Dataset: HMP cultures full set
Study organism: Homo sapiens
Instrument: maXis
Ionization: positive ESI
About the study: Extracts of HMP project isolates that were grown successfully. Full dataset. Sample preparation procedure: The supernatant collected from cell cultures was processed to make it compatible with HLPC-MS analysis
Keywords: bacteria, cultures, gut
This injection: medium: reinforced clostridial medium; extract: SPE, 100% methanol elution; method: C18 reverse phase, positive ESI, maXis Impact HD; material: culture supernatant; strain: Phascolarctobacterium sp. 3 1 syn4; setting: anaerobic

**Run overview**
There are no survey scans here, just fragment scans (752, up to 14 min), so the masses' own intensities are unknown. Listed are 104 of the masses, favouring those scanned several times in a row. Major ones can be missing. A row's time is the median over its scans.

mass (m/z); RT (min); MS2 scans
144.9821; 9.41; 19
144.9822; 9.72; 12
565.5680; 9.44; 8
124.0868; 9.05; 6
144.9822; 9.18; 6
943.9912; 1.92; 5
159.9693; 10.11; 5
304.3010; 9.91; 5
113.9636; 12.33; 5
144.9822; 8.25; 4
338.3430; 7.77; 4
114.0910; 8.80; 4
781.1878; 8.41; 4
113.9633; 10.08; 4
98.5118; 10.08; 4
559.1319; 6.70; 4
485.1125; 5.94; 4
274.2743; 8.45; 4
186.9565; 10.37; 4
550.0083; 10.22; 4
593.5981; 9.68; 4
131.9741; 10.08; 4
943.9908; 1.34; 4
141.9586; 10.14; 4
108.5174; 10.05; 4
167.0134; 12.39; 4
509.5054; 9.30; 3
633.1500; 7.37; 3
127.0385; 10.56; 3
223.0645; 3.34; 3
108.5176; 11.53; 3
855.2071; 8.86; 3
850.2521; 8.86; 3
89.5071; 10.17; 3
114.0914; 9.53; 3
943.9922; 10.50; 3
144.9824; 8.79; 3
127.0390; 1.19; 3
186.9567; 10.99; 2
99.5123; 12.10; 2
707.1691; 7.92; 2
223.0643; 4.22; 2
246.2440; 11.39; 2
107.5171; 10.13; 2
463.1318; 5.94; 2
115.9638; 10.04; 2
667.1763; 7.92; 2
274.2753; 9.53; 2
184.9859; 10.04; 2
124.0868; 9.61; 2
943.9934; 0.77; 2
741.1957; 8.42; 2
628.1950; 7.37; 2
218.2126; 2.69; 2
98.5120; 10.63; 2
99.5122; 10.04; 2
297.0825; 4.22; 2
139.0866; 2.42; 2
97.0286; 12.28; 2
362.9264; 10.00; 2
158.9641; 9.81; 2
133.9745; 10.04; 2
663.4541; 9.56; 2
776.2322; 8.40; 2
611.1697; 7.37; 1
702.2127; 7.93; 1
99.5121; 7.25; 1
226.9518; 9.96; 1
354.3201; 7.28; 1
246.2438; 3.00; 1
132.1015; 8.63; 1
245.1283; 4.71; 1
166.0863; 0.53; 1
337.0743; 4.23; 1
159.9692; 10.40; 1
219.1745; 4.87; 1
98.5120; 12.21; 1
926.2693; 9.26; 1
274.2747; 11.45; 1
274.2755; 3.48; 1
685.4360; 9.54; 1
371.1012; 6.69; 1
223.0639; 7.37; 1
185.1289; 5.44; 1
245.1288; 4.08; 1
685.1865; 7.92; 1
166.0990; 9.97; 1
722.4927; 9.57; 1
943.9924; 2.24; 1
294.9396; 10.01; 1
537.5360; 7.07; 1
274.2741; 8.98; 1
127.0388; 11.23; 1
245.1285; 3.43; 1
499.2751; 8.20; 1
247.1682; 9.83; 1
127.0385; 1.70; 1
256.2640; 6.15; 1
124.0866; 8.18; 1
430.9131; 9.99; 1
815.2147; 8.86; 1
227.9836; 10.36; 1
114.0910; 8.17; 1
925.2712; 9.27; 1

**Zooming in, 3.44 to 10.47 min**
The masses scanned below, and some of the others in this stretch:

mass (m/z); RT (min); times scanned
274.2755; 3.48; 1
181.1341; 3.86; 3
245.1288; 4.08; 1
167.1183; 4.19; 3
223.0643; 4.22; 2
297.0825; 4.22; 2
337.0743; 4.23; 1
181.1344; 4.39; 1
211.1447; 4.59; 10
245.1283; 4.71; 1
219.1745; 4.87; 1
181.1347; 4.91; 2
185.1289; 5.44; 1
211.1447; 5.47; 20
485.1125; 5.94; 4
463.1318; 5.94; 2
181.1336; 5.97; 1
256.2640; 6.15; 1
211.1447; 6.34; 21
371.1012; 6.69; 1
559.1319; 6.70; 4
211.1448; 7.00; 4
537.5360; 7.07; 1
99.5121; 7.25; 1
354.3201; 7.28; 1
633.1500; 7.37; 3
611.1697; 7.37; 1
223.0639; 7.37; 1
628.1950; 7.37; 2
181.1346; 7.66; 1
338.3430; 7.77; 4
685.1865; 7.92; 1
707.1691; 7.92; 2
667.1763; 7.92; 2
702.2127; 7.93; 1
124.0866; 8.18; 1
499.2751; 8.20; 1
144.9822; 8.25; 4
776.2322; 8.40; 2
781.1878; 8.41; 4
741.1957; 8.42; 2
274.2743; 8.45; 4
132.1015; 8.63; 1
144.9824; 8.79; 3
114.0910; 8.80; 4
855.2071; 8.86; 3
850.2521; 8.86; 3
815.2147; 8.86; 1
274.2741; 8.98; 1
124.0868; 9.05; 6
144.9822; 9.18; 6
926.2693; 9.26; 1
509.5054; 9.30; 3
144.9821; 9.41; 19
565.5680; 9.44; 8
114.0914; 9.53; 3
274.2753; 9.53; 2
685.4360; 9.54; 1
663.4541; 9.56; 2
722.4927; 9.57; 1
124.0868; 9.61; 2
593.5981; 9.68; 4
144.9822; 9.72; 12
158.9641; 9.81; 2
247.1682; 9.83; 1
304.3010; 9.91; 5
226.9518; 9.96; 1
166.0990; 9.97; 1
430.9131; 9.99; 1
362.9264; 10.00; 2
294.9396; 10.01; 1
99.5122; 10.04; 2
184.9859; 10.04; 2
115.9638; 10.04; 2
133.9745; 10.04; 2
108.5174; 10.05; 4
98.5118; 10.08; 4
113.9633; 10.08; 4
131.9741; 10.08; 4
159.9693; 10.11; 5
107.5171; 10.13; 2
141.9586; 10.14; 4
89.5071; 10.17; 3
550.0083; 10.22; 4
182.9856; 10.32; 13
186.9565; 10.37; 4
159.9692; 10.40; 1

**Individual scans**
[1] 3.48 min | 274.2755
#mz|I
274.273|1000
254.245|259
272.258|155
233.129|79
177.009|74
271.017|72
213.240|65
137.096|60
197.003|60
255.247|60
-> Tentative composition C16H36NO2+.

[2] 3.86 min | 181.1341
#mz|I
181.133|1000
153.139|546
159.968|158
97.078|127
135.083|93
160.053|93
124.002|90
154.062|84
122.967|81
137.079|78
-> Ion formula C10H17N2O+; adduct and structure open. This scan alone may not settle the call.

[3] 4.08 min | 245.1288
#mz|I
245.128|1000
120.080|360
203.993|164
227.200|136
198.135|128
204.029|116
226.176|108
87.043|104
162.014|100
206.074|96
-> Likely formula C14H16N2O2 ([M+H]+, ion C14H17N2O2+).

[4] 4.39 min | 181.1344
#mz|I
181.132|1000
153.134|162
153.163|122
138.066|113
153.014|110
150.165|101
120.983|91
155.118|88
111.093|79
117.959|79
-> Tentative composition C10H17N2O+. This scan alone may not settle the call.

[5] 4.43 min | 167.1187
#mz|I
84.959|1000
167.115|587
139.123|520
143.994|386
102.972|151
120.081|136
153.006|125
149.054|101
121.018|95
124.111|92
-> Mass differences fit CO to 139.123. No formula scored well. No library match.

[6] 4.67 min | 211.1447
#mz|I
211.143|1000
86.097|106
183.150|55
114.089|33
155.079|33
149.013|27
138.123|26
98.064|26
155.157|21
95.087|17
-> Ion formula C11H19N2O2+; adduct and structure open.

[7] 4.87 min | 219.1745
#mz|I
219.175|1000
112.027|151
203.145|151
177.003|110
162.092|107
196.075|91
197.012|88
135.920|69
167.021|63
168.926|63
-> Tentative composition C15H23O+. This scan alone may not settle the call.

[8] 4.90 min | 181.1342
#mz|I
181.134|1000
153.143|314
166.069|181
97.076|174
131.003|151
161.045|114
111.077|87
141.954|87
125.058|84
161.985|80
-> Tentative composition C10H17N2O+. The call may need more than this one scan.

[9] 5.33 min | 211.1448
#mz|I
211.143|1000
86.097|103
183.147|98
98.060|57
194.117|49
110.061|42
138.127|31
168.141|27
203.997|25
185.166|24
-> Tentative composition C11H19N2O2+. (p = 0.86).
Annotated peaks: 86.097 C5H12N+; 98.060 C5H8NO+; 138.127 C9H16N+; 183.147 C10H19N2O+; 194.117 C11H16NO2+; 211.143 C11H19N2O2+ (precursor)
Structure candidates for C11H18N2O2 [M+H]+, most likely first: CCCCC1NC(=O)C2CCCN2C1=O, p=0.10; Cyclo(proline-leucine), CC(C)CC1NC(=O)C2CCCN2C1=O, p=0.10; something else, p=0.80

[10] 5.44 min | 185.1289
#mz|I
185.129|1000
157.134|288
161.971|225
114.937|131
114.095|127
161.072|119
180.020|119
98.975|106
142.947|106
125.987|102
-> Mass differences fit CO to 157.134. No formula scored well. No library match.

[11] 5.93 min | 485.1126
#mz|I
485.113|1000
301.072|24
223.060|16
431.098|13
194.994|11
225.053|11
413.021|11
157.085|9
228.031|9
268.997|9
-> Tentative composition C23H21F3N2NaO3S+. This ion alone may not settle the call. (p = 0.73).
Annotated peaks: 157.085 C8H13O3+; 223.060 C9H13F2O2S+; 485.113 C23H21F3N2NaO3S+ (precursor)

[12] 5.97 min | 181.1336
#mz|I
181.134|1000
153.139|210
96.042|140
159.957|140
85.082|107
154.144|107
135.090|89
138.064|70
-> Tentative composition C10H17N2O+.

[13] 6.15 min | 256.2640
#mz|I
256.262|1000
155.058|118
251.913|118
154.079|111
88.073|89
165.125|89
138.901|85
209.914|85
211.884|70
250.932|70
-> Tentative composition C16H34NO+. This scan alone may not settle the call.

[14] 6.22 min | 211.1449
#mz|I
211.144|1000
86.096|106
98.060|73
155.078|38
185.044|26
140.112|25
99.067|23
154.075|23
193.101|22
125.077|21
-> Likely formula C11H18N2O2 ([M+H]+, ion C11H19N2O2+).

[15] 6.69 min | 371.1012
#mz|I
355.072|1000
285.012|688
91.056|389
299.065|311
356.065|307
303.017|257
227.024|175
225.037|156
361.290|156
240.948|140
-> Likely siloxane background ion. This scan alone may not settle the call. (p = 0.93)

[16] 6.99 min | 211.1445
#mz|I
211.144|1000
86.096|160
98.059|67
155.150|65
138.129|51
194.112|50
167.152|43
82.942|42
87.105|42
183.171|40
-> Ion formula C11H19N2O2+; adduct and structure open.

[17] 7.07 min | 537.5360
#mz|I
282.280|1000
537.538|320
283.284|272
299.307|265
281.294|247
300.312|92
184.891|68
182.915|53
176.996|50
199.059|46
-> Likely formula C34H68N2O2 ([M+H]+, ion C34H69N2O2+). This scan alone may not settle the call. (p = 0.74).
Annotated peaks: 281.294 C18H37N2+; 282.280 C18H36NO+; 537.538 C34H69N2O2+ (precursor)
Structure candidates for C34H68N2O2 [M+H]+, most likely first: N-[2-(hexadecanoylamino)ethyl]hexadecanamide, CCCCCCCCCCCCCCCC(=O)NCCNC(=O)CCCCCCCCCCCCCCC, p=0.21; 2-hexyl-N-[2-(2-hexyldecanoylamino)ethyl]decanamide, CCCCCCCCC(CCCCCC)C(=O)NCCNC(=O)C(CCCCCC)CCCCCCCC, p=0.04; something else, p=0.75

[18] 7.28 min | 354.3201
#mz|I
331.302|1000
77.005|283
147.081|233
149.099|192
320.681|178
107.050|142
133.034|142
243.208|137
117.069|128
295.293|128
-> No formula scored well. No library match.

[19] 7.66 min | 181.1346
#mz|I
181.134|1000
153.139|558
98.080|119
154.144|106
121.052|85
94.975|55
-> Ion formula C10H17N2O+; adduct and structure open. This scan alone may not settle the call. (p = 0.92).
Annotated peaks: 121.052 C7H7NO+•; 153.139 C9H17N2+; 181.134 C10H17N2O+ (precursor)
Structure candidates for C10H18N2O2 [M+H-H2O]+, most likely first: 2-(3-cyanopropylamino)-4-methylpentanoic acid, CC(C)CC(NCCCC#N)C(=O)O, p=0.23; something else, p=0.77

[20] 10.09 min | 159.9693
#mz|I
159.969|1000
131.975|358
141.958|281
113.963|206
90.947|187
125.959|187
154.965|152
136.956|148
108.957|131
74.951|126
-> Tentative composition C4H2NO4S+.

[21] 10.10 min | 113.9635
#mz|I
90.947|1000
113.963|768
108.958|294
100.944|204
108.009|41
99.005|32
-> Likely inorganic or metal-containing ion. (p = 0.80)

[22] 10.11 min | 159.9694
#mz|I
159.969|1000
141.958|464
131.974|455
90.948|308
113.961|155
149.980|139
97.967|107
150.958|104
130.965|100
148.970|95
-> Tentative composition C4H2NO4S+. This scan alone may not settle the call.

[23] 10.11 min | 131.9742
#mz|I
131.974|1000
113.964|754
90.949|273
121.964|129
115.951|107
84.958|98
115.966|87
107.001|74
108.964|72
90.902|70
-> Likely iron adduct ion: FeC2H6NO2+. This scan alone may not settle the call. (p = 0.95)

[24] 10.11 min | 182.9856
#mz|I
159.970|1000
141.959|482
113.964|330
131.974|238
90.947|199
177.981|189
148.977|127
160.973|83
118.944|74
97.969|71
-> Likely inorganic or metal-containing ion. (p = 0.80)

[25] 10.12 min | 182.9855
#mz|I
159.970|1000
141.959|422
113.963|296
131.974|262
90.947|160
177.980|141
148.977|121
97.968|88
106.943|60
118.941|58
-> Likely inorganic or metal-containing ion. (p = 0.80)

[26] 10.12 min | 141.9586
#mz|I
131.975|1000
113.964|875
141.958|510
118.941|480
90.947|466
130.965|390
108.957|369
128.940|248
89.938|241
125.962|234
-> Likely inorganic or metal-containing ion. (p = 0.80)

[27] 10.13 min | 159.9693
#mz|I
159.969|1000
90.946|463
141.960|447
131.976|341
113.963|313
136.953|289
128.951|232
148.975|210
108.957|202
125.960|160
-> Tentative composition C4H2NO4S+. This scan alone may not settle the call.

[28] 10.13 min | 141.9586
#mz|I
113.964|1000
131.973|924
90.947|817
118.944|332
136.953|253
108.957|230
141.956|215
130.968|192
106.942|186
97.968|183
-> Likely inorganic or metal-containing ion. (p = 0.80)

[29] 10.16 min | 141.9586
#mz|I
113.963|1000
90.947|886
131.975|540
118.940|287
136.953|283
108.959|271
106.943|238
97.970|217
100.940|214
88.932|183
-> Likely inorganic or metal-containing ion. (p = 0.80)

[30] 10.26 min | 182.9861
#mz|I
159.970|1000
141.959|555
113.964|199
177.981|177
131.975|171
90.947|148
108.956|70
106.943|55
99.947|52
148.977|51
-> Likely inorganic or metal-containing ion. (p = 0.80)

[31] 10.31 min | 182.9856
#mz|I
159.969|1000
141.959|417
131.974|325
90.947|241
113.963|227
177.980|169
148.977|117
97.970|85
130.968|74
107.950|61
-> Likely inorganic or metal-containing ion. (p = 0.80)

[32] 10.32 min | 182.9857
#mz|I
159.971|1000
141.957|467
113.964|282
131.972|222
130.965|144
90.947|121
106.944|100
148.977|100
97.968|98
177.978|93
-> Likely inorganic or metal-containing ion. (p = 0.80)

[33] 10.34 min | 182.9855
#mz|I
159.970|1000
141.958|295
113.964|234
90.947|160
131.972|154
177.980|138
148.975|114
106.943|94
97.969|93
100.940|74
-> Likely inorganic or metal-containing ion. (p = 0.80)

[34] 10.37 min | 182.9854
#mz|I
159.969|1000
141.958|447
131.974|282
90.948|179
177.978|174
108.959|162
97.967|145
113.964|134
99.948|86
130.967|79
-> Likely inorganic or metal-containing ion. (p = 0.80)

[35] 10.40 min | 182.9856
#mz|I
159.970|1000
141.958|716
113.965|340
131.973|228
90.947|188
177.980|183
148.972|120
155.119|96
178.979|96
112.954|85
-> Likely inorganic or metal-containing ion. (p = 0.80)

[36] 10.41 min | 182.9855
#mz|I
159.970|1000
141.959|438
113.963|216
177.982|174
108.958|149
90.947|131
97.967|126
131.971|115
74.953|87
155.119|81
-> Likely inorganic or metal-containing ion. (p = 0.80)

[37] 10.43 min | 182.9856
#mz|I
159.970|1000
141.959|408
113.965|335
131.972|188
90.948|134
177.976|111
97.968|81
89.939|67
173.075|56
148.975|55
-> Likely inorganic or metal-containing ion. (p = 0.80)

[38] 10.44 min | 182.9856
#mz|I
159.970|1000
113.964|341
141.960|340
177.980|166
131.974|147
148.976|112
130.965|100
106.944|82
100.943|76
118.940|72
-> Likely inorganic or metal-containing ion. (p = 0.80)

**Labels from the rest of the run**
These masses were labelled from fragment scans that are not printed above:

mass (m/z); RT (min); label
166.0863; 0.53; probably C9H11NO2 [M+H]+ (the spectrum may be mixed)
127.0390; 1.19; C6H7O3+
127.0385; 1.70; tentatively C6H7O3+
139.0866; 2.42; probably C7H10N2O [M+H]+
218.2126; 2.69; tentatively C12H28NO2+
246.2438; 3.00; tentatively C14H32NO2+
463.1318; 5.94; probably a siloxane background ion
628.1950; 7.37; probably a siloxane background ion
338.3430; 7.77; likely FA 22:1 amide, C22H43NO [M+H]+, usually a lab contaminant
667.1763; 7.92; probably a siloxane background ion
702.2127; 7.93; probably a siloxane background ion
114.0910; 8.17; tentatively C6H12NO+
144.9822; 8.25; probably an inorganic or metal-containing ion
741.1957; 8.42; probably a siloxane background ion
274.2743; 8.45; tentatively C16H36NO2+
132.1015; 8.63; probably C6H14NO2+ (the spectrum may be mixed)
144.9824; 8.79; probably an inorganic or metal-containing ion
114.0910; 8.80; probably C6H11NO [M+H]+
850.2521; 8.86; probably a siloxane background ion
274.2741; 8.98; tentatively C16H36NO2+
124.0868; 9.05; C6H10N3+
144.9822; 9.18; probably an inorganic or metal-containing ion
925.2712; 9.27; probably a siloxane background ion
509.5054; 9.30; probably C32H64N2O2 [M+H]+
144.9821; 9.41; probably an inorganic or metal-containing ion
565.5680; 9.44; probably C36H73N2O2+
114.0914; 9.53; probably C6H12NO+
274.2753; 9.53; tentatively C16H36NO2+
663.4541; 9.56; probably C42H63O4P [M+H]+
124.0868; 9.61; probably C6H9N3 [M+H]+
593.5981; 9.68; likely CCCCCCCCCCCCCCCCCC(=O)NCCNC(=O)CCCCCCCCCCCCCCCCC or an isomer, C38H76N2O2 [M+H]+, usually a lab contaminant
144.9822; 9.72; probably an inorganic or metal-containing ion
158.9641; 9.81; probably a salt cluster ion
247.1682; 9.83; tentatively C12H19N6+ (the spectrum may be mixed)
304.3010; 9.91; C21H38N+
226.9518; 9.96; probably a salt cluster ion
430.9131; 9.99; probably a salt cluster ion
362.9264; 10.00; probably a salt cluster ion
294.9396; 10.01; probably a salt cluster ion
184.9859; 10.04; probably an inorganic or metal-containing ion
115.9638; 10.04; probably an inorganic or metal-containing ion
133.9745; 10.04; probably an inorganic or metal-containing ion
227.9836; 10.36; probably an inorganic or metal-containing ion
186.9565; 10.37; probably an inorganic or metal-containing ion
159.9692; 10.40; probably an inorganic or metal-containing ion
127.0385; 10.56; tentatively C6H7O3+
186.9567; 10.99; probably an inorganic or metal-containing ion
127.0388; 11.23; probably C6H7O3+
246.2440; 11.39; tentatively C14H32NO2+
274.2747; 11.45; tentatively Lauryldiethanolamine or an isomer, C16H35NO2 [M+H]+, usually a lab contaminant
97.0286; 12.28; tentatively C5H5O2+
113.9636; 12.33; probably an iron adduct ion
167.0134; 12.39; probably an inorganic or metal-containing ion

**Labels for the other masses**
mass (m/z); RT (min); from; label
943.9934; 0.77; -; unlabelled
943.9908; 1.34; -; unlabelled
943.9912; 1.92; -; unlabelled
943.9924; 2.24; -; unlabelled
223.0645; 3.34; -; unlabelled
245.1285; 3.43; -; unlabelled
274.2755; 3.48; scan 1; tentatively C16H36NO2+
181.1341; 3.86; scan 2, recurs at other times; probably C10H17N2O+ (perhaps background, or a peak's tail)
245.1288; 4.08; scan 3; probably C14H16N2O2 [M+H]+
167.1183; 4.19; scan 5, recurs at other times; unlabelled (perhaps background, or a peak's tail)
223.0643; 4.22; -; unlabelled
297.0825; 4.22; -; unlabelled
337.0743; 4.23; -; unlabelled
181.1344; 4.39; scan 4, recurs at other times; tentatively C10H17N2O+ (perhaps background, or a peak's tail)
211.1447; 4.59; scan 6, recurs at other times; probably C11H19N2O2+ (perhaps background, or a peak's tail)
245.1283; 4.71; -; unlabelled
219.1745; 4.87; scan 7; tentatively C15H23O+
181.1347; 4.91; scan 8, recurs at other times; tentatively C10H17N2O+ (perhaps background, or a peak's tail)
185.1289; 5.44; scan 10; unlabelled
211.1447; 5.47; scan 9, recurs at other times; tentatively C11H19N2O2+ (perhaps background, or a peak's tail)
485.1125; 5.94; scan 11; tentatively C23H21F3N2NaO3S+
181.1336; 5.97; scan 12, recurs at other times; tentatively C10H17N2O+ (perhaps background, or a peak's tail)
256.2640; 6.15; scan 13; tentatively C16H34NO+
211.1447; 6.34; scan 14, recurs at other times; probably C11H18N2O2 [M+H]+ (perhaps background, or a peak's tail)
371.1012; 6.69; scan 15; probably a siloxane background ion
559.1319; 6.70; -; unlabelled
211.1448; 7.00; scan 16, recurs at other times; probably C11H19N2O2+ (perhaps background, or a peak's tail)
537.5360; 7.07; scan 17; probably C34H68N2O2 [M+H]+
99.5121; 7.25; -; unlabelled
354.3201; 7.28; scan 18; unlabelled
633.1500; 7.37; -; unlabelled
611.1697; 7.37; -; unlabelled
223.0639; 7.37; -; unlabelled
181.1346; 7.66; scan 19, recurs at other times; probably C10H17N2O+ (perhaps background, or a peak's tail)
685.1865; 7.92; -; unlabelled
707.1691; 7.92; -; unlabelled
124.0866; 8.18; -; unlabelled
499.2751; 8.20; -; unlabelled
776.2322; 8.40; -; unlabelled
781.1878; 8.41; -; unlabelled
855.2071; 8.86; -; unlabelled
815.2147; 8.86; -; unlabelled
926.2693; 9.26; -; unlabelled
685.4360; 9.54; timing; probably [M+Na]+ of the molecule that gives 663.4541 (C42H63O4P)
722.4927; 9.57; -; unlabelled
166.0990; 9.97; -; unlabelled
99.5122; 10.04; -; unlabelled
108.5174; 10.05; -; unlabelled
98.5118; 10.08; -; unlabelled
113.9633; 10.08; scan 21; probably an inorganic or metal-containing ion
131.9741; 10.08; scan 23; probably an iron adduct ion
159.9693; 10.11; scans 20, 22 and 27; tentatively C4H2NO4S+
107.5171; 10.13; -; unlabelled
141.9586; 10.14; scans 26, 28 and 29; probably an inorganic or metal-containing ion
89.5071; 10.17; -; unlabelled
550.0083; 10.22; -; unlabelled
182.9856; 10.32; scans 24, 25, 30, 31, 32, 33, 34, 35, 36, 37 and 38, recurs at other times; probably an inorganic or metal-containing ion (perhaps background, or a peak's tail)
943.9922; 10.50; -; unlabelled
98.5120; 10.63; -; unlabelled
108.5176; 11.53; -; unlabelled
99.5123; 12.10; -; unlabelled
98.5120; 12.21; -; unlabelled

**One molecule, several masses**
- At 9.56 min, 2 masses probably come from one molecule, C42H63O4P: 663.4541 [M+H]+ and 685.4360 [M+Na]+.